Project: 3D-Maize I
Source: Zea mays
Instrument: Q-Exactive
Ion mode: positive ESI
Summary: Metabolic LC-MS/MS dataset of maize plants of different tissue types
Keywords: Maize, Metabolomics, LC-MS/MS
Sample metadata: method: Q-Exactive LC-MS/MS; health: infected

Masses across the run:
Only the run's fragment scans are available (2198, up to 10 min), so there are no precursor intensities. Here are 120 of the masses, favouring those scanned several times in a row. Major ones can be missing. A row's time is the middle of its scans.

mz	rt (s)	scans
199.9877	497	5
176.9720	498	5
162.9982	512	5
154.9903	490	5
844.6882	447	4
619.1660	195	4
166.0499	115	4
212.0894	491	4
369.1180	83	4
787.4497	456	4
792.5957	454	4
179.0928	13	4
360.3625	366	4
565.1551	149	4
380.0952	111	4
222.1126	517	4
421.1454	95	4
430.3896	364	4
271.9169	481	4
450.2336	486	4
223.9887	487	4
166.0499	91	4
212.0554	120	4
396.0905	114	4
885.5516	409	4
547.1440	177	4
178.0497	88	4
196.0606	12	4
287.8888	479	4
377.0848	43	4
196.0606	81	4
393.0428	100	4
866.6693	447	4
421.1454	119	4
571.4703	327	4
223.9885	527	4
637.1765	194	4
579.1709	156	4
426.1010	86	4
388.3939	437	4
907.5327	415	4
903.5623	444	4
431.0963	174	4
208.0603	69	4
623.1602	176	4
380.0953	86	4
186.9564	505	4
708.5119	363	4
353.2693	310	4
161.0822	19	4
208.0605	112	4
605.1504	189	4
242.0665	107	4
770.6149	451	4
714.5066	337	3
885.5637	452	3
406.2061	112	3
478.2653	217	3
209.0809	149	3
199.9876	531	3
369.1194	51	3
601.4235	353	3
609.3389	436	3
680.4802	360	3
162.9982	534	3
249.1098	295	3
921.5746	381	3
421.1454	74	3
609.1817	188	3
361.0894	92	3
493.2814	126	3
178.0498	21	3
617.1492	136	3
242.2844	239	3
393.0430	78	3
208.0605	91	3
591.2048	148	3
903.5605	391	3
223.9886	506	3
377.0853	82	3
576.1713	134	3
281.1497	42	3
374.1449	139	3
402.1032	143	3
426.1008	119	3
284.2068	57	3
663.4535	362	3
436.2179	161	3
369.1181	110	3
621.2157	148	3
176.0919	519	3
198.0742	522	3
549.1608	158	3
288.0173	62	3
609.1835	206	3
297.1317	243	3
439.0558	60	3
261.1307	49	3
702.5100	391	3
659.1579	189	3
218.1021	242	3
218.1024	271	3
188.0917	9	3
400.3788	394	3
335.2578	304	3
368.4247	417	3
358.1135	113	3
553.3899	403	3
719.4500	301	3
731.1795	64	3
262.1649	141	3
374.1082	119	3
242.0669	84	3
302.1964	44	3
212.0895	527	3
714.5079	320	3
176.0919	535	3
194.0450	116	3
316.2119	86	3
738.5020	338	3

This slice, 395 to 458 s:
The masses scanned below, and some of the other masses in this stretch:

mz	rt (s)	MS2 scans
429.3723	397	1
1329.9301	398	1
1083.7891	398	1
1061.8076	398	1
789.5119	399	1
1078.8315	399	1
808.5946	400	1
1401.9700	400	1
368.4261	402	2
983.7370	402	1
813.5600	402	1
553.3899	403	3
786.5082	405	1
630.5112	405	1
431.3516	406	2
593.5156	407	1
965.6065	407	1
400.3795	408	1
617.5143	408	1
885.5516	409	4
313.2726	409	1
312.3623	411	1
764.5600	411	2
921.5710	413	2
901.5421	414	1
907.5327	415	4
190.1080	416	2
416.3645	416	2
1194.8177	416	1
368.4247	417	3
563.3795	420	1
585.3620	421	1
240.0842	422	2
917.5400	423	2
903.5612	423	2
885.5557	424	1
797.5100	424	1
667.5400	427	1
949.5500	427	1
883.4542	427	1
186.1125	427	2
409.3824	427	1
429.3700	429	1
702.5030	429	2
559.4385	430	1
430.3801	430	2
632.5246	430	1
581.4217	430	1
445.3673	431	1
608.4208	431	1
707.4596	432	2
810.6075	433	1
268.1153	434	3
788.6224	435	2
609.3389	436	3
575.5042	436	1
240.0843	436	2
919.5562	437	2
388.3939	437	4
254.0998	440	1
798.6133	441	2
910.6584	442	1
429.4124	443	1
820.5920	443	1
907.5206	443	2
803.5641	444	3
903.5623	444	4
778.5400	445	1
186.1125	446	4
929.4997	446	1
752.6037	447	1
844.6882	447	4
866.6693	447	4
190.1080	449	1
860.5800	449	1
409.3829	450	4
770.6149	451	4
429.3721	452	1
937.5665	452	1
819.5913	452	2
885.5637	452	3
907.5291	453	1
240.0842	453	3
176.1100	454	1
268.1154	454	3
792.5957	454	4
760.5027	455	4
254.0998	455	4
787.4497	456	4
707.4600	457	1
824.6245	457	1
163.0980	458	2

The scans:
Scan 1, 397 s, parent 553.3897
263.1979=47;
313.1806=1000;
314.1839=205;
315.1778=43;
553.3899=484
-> Likely formula C30H58O5S ([M+Na]+, ion C30H58NaO5S+). Estimated probability 0.71.
Assigned peaks: 263.1979 C15H28NaO2+ | 313.1806 C15H30NaO3S+ | 553.3899 C30H58NaO5S+ (precursor)
Structure candidates for C30H58O5S [M+Na]+, most likely first: Didodecyl 3,3'-sulphinylbispropionate, CCCCCCCCCCCCOC(=O)CC[S+]([O-])CCC(=O)OCCCCCCCCCCCC (0.37) | none of these (0.63)

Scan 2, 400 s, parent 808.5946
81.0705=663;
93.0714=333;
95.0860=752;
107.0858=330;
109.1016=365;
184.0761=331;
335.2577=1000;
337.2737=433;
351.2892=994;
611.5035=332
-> Precursor ion composition C46H82NO10+; no structure assigned.
Assigned peaks: 81.0705 C6H9+ | 95.0860 C7H11+ | 107.0858 C8H11+ | 109.1016 C8H13+ | 184.0761 C12H10NO+ | 335.2577 C21H35O3+ | 337.2737 C21H37O3+ | 351.2892 C22H39O3+ | 611.5035 C40H67O4+

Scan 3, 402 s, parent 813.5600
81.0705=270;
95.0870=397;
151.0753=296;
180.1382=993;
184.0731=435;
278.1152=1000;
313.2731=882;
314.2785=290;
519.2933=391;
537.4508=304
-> Fragments with one fitting formula: 81.0705 C6H9+.

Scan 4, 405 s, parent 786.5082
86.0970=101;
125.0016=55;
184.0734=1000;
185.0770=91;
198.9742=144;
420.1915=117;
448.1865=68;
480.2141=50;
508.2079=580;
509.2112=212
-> Ion formula probably C45H73NO8P+. Estimated probability 0.59.
Assigned peaks: 86.0970 C5H12N+ | 184.0734 C5H15NO4P+ | 420.1915 C19H33O8P+• | 480.2141 C24H35NO7P+

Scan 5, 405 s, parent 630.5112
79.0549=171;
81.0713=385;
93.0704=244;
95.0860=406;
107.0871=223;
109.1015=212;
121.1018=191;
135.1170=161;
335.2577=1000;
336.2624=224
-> Ion formula probably C39H68NO5+. This ion alone may not settle the call. Estimated probability 0.79.
Assigned peaks: 79.0549 C6H7+ | 93.0704 C7H9+ | 95.0860 C7H11+ | 109.1015 C8H13+ | 121.1018 C9H13+ | 135.1170 C10H15+ | 335.2577 C21H35O3+

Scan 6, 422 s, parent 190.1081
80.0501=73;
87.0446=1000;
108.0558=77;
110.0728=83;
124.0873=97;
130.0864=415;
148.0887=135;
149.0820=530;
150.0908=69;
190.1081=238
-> Composition C8H16NO4+; not identified further. Estimated probability 0.91.
Assigned peaks: 80.0501 C5H6N+ | 87.0446 C4H7O2+ | 130.0864 C6H12NO2+ loss of C2H4O2 | 149.0820 C6H13O4+ loss of C2H3N | 190.1081 C8H16NO4+ (precursor)

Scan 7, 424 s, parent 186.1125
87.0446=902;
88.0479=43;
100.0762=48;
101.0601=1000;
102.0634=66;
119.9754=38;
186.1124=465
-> Composition C9H16NO3+; not identified further. Estimated probability 0.99.
Assigned peaks: 87.0446 C4H7O2+ loss of C5H9NO | 100.0762 C5H10NO+ loss of C4H6O2 | 101.0601 C5H9O2+ loss of C4H7NO | 186.1124 C9H16NO3+ (precursor)

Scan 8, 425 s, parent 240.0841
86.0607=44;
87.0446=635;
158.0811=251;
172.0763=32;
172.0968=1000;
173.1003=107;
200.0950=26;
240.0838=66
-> Likely formula C9H15NO5 ([M+Na]+, ion C9H15NNaO5+). This ion alone may not settle the call. Estimated probability 0.91.
Assigned peaks: 86.0607 C4H8NO+ | 87.0446 C4H7O2+ | 158.0811 C7H12NO3+ loss of C2H3NaO2 | 172.0968 C8H14NO3+ loss of CHNaO2 | 240.0838 C9H15NNaO5+ (precursor)

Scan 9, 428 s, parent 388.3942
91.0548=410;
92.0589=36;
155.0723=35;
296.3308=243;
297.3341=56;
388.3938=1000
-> N-Benzyldimethylstearyl ammonium, CCCCCCCCCCCCCCCCCC[N+](C)(C)Cc1ccccc1 or a close isomer (C27H50N, [M]+). Estimated probability 0.96. Class: Benzene and substituted derivatives.
Assigned peaks: 91.0548 C7H7+ | 296.3308 C20H42N+ loss of C7H8 | 388.3938 C27H50N+ (precursor)

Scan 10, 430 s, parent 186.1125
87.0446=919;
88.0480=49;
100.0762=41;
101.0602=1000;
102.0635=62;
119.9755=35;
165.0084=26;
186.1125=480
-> Composition C9H16NO3+; not identified further. Estimated probability 0.99.
Assigned peaks: 87.0446 C4H7O2+ loss of C5H9NO | 100.0762 C5H10NO+ loss of C4H6O2 | 101.0602 C5H9O2+ loss of C4H7NO | 186.1125 C9H16NO3+ (precursor)

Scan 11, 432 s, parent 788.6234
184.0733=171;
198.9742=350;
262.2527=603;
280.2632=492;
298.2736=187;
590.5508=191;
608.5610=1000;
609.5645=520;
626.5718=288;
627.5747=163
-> Likely formula C44H85NO10 ([M+H]+, ion C44H86NO10+). Estimated probability 0.98.
Assigned peaks: 262.2527 C18H32N+ | 280.2632 C18H34NO+ | 298.2736 C18H36NO2+ | 590.5508 C38H72NO3+ | 608.5610 C38H74NO4+ | 609.5645 C42H73O2+ | 626.5718 C38H76NO5+ | 627.5747 C42H75O3+

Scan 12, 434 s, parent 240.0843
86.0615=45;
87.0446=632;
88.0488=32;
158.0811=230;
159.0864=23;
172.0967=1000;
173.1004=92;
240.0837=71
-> Likely formula C9H15NO5 ([M+Na]+, ion C9H15NNaO5+). Estimated probability 0.92. Class: Carboxylic acids and derivatives. This ion alone may not settle the call.
Assigned peaks: 87.0446 C4H7O2+ | 158.0811 C7H12NO3+ loss of C2H3NaO2 | 172.0967 C8H14NO3+ loss of CHNaO2 | 240.0837 C9H15NNaO5+ (precursor)

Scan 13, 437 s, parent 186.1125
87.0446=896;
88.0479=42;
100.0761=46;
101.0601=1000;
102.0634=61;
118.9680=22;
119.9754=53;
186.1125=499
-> Composition C9H16NO3+; not identified further. Estimated probability 0.99.
Assigned peaks: 87.0446 C4H7O2+ loss of C5H9NO | 100.0761 C5H10NO+ loss of C4H6O2 | 101.0601 C5H9O2+ loss of C4H7NO | 186.1125 C9H16NO3+ (precursor)

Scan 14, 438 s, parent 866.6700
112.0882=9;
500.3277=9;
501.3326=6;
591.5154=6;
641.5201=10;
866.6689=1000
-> Likely formula C48H93NO10 ([M+Na]+, ion C48H93NNaO10+). A better scan would help confirm this. Estimated probability 0.78.
Assigned peaks: 501.3326 C26H47NO8+• | 866.6689 C48H93NNaO10+ (precursor)

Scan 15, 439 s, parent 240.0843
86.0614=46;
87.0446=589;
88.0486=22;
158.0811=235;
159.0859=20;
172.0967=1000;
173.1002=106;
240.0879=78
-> Likely formula C9H15NO5 ([M+Na]+, ion C9H15NNaO5+). Estimated probability 0.90. Class: Carboxylic acids and derivatives. This ion alone may not settle the call.
Assigned peaks: 87.0446 C4H7O2+ | 158.0811 C7H12NO3+ loss of C2H3NaO2 | 172.0967 C8H14NO3+ loss of CHNaO2

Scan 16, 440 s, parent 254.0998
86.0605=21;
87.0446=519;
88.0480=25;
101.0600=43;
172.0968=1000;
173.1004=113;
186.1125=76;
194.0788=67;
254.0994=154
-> [M+Na]+ of C10H17NO5; best candidate, uncertain: 2-[acetyl(2-acetyloxyethyl)amino]ethyl acetate, CC(=O)OCCN(CCOC(C)=O)C(C)=O. Estimated probability 0.65. Class: Carboxylic acids and derivatives.
Assigned peaks: 87.0446 C4H7O2+ | 101.0600 C5H9O2+ | 172.0968 C8H14NO3+ loss of C2H3NaO2 | 186.1125 C9H16NO3+ loss of CHNaO2 | 194.0788 C8H13NNaO3+ loss of C2H4O2 | 254.0994 C10H17NNaO5+ (precursor)
Structure candidates for C10H17NO5 [M+Na]+, most likely first: 2-[acetyl(2-acetyloxyethyl)amino]ethyl acetate, CC(=O)OCCN(CCOC(C)=O)C(C)=O (0.65) | none of these (0.35)

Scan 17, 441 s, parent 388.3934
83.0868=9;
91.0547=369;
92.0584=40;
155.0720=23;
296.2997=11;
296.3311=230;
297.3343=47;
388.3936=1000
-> N-Benzyldimethylstearyl ammonium, CCCCCCCCCCCCCCCCCC[N+](C)(C)Cc1ccccc1 or a close isomer (C27H50N, [M]+). Estimated probability 0.96.
Assigned peaks: 91.0547 C7H7+ | 296.3311 C20H42N+ loss of C7H8 | 388.3936 C27H50N+ (precursor)

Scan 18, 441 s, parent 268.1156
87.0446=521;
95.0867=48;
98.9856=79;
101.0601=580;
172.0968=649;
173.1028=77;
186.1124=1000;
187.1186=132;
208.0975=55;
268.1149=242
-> Likely formula C11H19NO5 ([M+Na]+, ion C11H19NNaO5+). Estimated probability 0.80. Class: Carboxylic acids and derivatives. This ion alone may not settle the call.
Assigned peaks: 87.0446 C4H7O2+ | 95.0867 C7H11+ | 101.0601 C5H9O2+ | 172.0968 C8H14NO3+ loss of C3H5NaO2 | 186.1124 C9H16NO3+ loss of C2H3NaO2 | 208.0975 C11H14NO3+ | 268.1149 C11H19NNaO5+ (precursor)

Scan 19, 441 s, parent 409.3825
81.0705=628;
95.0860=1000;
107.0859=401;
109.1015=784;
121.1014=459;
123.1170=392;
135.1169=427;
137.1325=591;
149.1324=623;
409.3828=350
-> Composition C30H49+; not identified further. Estimated probability 1.00.
Assigned peaks: 81.0705 C6H9+ | 95.0860 C7H11+ | 107.0859 C8H11+ | 109.1015 C8H13+ | 121.1014 C9H13+ | 123.1170 C9H15+ | 135.1169 C10H15+ | 137.1325 C10H17+ | 149.1324 C11H17+ | 409.3828 C30H49+ (precursor)

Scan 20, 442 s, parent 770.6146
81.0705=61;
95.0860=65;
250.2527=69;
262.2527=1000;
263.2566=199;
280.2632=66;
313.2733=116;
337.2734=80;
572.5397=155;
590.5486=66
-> Likely formula C44H83NO9 ([M+H]+, ion C44H84NO9+). Estimated probability 0.96. Class: Sphingolipids.
Assigned peaks: 81.0705 C6H9+ | 95.0860 C7H11+ | 250.2527 C17H32N+ | 262.2527 C18H32N+ | 280.2632 C18H34NO+ | 313.2733 C19H37O3+ | 337.2734 C21H37O3+ | 572.5397 C38H70NO2+

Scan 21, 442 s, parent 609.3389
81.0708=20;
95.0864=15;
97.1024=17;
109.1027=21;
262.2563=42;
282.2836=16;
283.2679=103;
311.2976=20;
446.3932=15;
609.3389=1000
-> Ion formula probably C34H50NaO8+.

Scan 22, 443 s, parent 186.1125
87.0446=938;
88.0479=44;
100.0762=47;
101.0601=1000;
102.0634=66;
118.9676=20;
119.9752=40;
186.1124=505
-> Composition C9H16NO3+; not identified further. Estimated probability 0.99.
Assigned peaks: 87.0446 C4H7O2+ loss of C5H9NO | 100.0762 C5H10NO+ loss of C4H6O2 | 101.0601 C5H9O2+ loss of C4H7NO | 186.1124 C9H16NO3+ (precursor)

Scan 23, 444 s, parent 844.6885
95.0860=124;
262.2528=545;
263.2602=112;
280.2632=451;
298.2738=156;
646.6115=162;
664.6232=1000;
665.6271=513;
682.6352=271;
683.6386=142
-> Comes out with scan 14, and the two masses fit one molecule, C48H93NO10, as [M+Na]+ there and [M+H]+ here. A weak lead: HexCer 42:1;O4, C48H93NO10, [M+H]+. Estimated probability 0.61.
Assigned peaks: 95.0860 C7H11+ | 262.2528 C18H32N+ | 280.2632 C18H34NO+ | 298.2738 C18H36NO2+ | 664.6232 C42H82NO4+ | 665.6271 C46H81O2+ | 682.6352 C42H84NO5+

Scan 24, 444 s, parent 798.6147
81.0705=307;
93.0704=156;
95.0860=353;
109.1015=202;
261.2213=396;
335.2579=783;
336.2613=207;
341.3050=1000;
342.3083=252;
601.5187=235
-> Fragments with one fitting formula: 109.1015 C8H13+, 95.0860 C7H11+, 93.0704 C7H9+, 81.0705 C6H9+.

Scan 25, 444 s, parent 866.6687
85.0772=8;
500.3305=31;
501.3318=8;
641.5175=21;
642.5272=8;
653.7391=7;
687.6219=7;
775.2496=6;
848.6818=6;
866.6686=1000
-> Comes out with scan 23, and together they fit one molecule, C48H93NO10, as [M+H]+ there and [M+Na]+ here. That would make the ion C48H93NNaO10+.

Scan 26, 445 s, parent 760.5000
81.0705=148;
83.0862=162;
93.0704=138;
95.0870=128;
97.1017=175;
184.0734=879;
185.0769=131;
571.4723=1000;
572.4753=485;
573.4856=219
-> Fragments with one fitting formula: 97.1017 C7H13+, 93.0704 C7H9+, 83.0862 C6H11+, 81.0705 C6H9+.

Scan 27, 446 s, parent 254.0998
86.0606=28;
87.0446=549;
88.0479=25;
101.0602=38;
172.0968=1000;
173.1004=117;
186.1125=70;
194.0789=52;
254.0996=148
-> [M+Na]+ of C10H17NO5; best candidate, uncertain: 2-[acetyl(2-acetyloxyethyl)amino]ethyl acetate, CC(=O)OCCN(CCOC(C)=O)C(C)=O. Estimated probability 0.65.
Assigned peaks: 87.0446 C4H7O2+ | 172.0968 C8H14NO3+ loss of C2H3NaO2 | 186.1125 C9H16NO3+ loss of CHNaO2 | 194.0789 C8H13NNaO3+ loss of C2H4O2 | 254.0996 C10H17NNaO5+ (precursor)
Structure candidates for C10H17NO5 [M+Na]+, most likely first: 2-[acetyl(2-acetyloxyethyl)amino]ethyl acetate, CC(=O)OCCN(CCOC(C)=O)C(C)=O (0.65) | none of these (0.35)

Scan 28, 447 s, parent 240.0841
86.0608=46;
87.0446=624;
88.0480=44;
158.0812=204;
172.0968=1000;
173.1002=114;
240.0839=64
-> Likely formula C9H15NO5 ([M+Na]+, ion C9H15NNaO5+). This ion alone may not settle the call. Estimated probability 0.91.
Assigned peaks: 86.0608 C4H8NO+ | 87.0446 C4H7O2+ | 158.0812 C7H12NO3+ loss of C2H3NaO2 | 172.0968 C8H14NO3+ loss of CHNaO2 | 240.0839 C9H15NNaO5+ (precursor)

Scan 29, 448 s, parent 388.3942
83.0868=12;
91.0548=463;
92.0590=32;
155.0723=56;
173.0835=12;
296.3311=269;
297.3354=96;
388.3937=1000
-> N-Benzyldimethylstearyl ammonium, CCCCCCCCCCCCCCCCCC[N+](C)(C)Cc1ccccc1 or a close isomer (C27H50N, [M]+). Estimated probability 0.96. Class: Benzene and substituted derivatives.
Assigned peaks: 91.0548 C7H7+ | 296.3311 C20H42N+ loss of C7H8 | 388.3937 C27H50N+ (precursor)

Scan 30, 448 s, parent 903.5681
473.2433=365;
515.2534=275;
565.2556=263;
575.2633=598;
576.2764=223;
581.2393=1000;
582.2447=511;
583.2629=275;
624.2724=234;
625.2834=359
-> Ion formula probably C55H75N4O7+. A better scan would help confirm this. Estimated probability 0.61.
Assigned peaks: 473.2433 C29H33N2O4+ | 575.2633 C32H37N3O7+• | 576.2764 C37H38NO5+ | 581.2393 C33H33N4O6+ | 624.2724 C36H38N3O7+

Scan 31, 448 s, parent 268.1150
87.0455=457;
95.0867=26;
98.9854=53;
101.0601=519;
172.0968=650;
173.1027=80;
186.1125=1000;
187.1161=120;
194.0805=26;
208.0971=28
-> Ion formula probably C11H19NNaO5+. This ion alone may not settle the call. Estimated probability 0.64.
Assigned peaks: 101.0601 C5H9O2+ | 172.0968 C8H14NO3+ loss of C3H5NaO2 | 186.1125 C9H16NO3+ loss of C2H3NaO2

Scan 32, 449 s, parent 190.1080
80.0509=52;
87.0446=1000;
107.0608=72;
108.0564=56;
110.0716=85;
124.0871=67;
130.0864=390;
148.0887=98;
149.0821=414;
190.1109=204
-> Composition C8H16NO4+; not identified further. Estimated probability 0.91.
Assigned peaks: 87.0446 C4H7O2+ | 130.0864 C6H12NO2+ loss of C2H4O2 | 149.0821 C6H13O4+ loss of C2H3N

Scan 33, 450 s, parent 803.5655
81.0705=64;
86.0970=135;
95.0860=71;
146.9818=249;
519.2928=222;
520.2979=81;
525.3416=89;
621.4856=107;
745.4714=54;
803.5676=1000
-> Composition C44H81N2NaO7P+; not identified further. A better scan would help confirm this.

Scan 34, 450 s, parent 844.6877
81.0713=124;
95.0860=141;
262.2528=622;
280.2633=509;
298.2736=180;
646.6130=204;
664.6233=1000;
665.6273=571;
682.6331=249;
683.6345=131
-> Comes out with scan 14, and the two masses fit one molecule, C48H93NO10, as [M+Na]+ there and [M+H]+ here. A weak lead: HexCer 42:1;O4, C48H93NO10, [M+H]+. Estimated probability 0.61.
Assigned peaks: 95.0860 C7H11+ | 262.2528 C18H32N+ | 280.2633 C18H34NO+ | 298.2736 C18H36NO2+ | 646.6130 C42H80NO3+ | 664.6233 C42H82NO4+ | 665.6273 C46H81O2+ | 682.6331 C42H84NO5+ | 683.6345 C46H83O3+

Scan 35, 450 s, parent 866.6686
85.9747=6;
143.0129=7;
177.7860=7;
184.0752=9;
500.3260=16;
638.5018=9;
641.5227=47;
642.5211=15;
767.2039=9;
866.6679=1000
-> Elutes with scan 23, and together they fit one molecule, C48H93NO10, as [M+H]+ there and [M+Na]+ here. The ion is then C48H93NNaO10+.
Assigned peaks: 184.0752 C12H10NO+ | 638.5018 C37H68NO7+ | 866.6679 C48H93NNaO10+ (precursor)

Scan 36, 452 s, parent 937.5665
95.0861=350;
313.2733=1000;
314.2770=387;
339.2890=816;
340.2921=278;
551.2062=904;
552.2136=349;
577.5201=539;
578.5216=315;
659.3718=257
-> Fragments with one fitting formula: 95.0861 C7H11+.

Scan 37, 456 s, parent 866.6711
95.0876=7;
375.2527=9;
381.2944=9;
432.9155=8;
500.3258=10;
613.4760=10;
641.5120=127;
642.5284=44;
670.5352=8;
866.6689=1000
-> This mass peaks at the same time as that of scan 23, and the two masses fit one molecule, C48H93NO10, as [M+H]+ there and [M+Na]+ here. That would make the ion C48H93NNaO10+.

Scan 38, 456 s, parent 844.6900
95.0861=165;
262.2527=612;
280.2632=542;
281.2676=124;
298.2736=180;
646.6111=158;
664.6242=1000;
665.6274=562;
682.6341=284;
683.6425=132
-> This mass peaks at the same time as that of scan 14, and the two masses fit one molecule, C48H93NO10, as [M+Na]+ there and [M+H]+ here. A weak lead: HexCer 42:1;O4, C48H93NO10, [M+H]+. Estimated probability 0.61.
Assigned peaks: 95.0861 C7H11+ | 262.2527 C18H32N+ | 280.2632 C18H34NO+ | 298.2736 C18H36NO2+ | 664.6242 C42H82NO4+ | 665.6274 C46H81O2+ | 682.6341 C42H84NO5+

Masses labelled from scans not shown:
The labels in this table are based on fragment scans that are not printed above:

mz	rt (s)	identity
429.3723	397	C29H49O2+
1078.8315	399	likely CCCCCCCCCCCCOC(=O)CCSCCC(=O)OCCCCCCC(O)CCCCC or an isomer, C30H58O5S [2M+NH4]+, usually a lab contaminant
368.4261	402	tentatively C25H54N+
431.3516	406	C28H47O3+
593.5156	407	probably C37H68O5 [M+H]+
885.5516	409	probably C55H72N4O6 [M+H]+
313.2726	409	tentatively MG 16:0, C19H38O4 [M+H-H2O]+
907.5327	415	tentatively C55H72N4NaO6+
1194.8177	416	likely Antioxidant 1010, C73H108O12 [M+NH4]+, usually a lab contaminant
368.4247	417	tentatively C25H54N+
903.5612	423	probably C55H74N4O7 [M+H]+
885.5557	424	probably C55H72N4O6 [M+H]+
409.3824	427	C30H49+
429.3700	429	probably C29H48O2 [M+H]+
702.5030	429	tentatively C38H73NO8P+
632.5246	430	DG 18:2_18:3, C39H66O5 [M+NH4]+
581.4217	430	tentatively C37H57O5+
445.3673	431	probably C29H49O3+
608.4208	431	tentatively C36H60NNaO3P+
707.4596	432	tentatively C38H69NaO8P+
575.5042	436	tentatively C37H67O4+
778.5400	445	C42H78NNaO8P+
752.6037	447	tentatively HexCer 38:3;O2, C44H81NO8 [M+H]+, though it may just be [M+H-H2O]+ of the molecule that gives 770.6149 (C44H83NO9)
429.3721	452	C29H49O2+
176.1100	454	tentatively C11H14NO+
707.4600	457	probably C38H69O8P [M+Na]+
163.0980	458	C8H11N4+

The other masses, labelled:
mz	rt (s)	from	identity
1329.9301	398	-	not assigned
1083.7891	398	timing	probably [2M+Na]+ of the molecule that gives 1078.8315 (likely CCCCCCCCCCCCOC(=O)CCSCCC(=O)OCCCCCCC(O)CCCCC or an isomer), usually a lab contaminant
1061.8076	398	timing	probably [2M+H]+ of the molecule that gives 1078.8315 (likely CCCCCCCCCCCCOC(=O)CCSCCC(=O)OCCCCCCC(O)CCCCC or an isomer), usually a lab contaminant
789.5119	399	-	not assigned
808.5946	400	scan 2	C46H82NO10+
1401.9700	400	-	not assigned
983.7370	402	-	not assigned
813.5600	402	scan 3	not assigned
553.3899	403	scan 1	probably C30H58O5S [M+Na]+
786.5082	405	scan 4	tentatively C45H73NO8P+
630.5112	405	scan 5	tentatively C39H68NO5+
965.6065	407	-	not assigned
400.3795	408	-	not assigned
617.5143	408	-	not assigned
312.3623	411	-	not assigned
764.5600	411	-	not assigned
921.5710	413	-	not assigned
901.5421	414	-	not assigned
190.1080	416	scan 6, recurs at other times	C8H16NO4+ (perhaps background, or a peak's tail)
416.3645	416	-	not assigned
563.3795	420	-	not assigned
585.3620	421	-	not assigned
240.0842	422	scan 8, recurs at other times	probably C9H15NO5 [M+Na]+ (perhaps background, or a peak's tail)
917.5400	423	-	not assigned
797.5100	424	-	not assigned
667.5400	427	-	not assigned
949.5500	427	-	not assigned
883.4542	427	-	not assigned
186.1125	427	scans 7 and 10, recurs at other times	C9H16NO3+ (perhaps background, or a peak's tail)
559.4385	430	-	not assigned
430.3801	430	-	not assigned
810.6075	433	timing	probably [M+Na]+ of the molecule that gives 788.6224 (C44H85NO10)
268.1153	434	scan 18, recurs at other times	probably C11H19NO5 [M+Na]+ (perhaps background, or a peak's tail)
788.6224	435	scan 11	probably C44H85NO10 [M+H]+
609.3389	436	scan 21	tentatively C34H50NaO8+
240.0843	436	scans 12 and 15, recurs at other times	probably C9H15NO5 [M+Na]+ (perhaps background, or a peak's tail)
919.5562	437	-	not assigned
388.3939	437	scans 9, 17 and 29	N-Benzyldimethylstearyl ammonium or an isomer, C27H50N [M]+, usually a lab contaminant
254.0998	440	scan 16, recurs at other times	tentatively 2-[acetyl(2-acetyloxyethyl)amino]ethyl acetate, C10H17NO5 [M+Na]+, usually a lab contaminant (perhaps background, or a peak's tail)
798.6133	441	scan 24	not assigned
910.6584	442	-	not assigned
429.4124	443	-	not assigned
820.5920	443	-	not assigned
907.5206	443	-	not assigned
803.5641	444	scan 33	probably C44H81N2NaO7P+
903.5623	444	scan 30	tentatively C55H75N4O7+
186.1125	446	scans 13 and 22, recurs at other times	C9H16NO3+ (perhaps background, or a peak's tail)
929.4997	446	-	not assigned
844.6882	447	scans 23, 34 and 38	tentatively HexCer 42:1;O4, C48H93NO10 [M+H]+
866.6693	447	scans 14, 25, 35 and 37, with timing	probably [M+Na]+ of the molecule that gives 844.6882 (tentatively HexCer 42:1;O4)
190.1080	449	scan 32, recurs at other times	C8H16NO4+ (perhaps background, or a peak's tail)
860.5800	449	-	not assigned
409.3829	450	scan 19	C30H49+
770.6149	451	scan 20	probably C44H83NO9 [M+H]+
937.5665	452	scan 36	not assigned
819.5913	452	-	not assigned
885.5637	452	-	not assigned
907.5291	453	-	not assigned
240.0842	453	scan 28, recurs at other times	probably C9H15NO5 [M+Na]+ (perhaps background, or a peak's tail)
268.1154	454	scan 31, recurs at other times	tentatively C11H19NNaO5+ (perhaps background, or a peak's tail)
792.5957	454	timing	probably [M+Na]+ of the molecule that gives 770.6149 (C44H83NO9)
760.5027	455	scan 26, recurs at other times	not assigned (perhaps background, or a peak's tail)
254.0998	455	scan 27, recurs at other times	tentatively 2-[acetyl(2-acetyloxyethyl)amino]ethyl acetate, C10H17NO5 [M+Na]+, usually a lab contaminant (perhaps background, or a peak's tail)
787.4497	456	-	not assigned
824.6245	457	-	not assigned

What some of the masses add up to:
- At 399 s, 3 masses probably come from one molecule, likely CCCCCCCCCCCCOC(=O)CCSCCC(=O)OCCCCCCC(O)CCCCC or an isomer (C30H58O5S), usually a lab contaminant: 1078.8315 [2M+NH4]+, 1061.8076 [2M+H]+ and 1083.7891 [2M+Na]+.
- At 435 s, 2 masses probably come from one molecule, C44H85NO10: 788.6224 [M+H]+ and 810.6075 [M+Na]+.
- At 447 s, 2 masses probably come from one molecule, tentatively HexCer 42:1;O4 (C48H93NO10): 844.6882 [M+H]+ and 866.6693 [M+Na]+.
- At 451 s, 2 masses probably come from one molecule, C44H83NO9: 770.6149 [M+H]+ and 792.5957 [M+Na]+.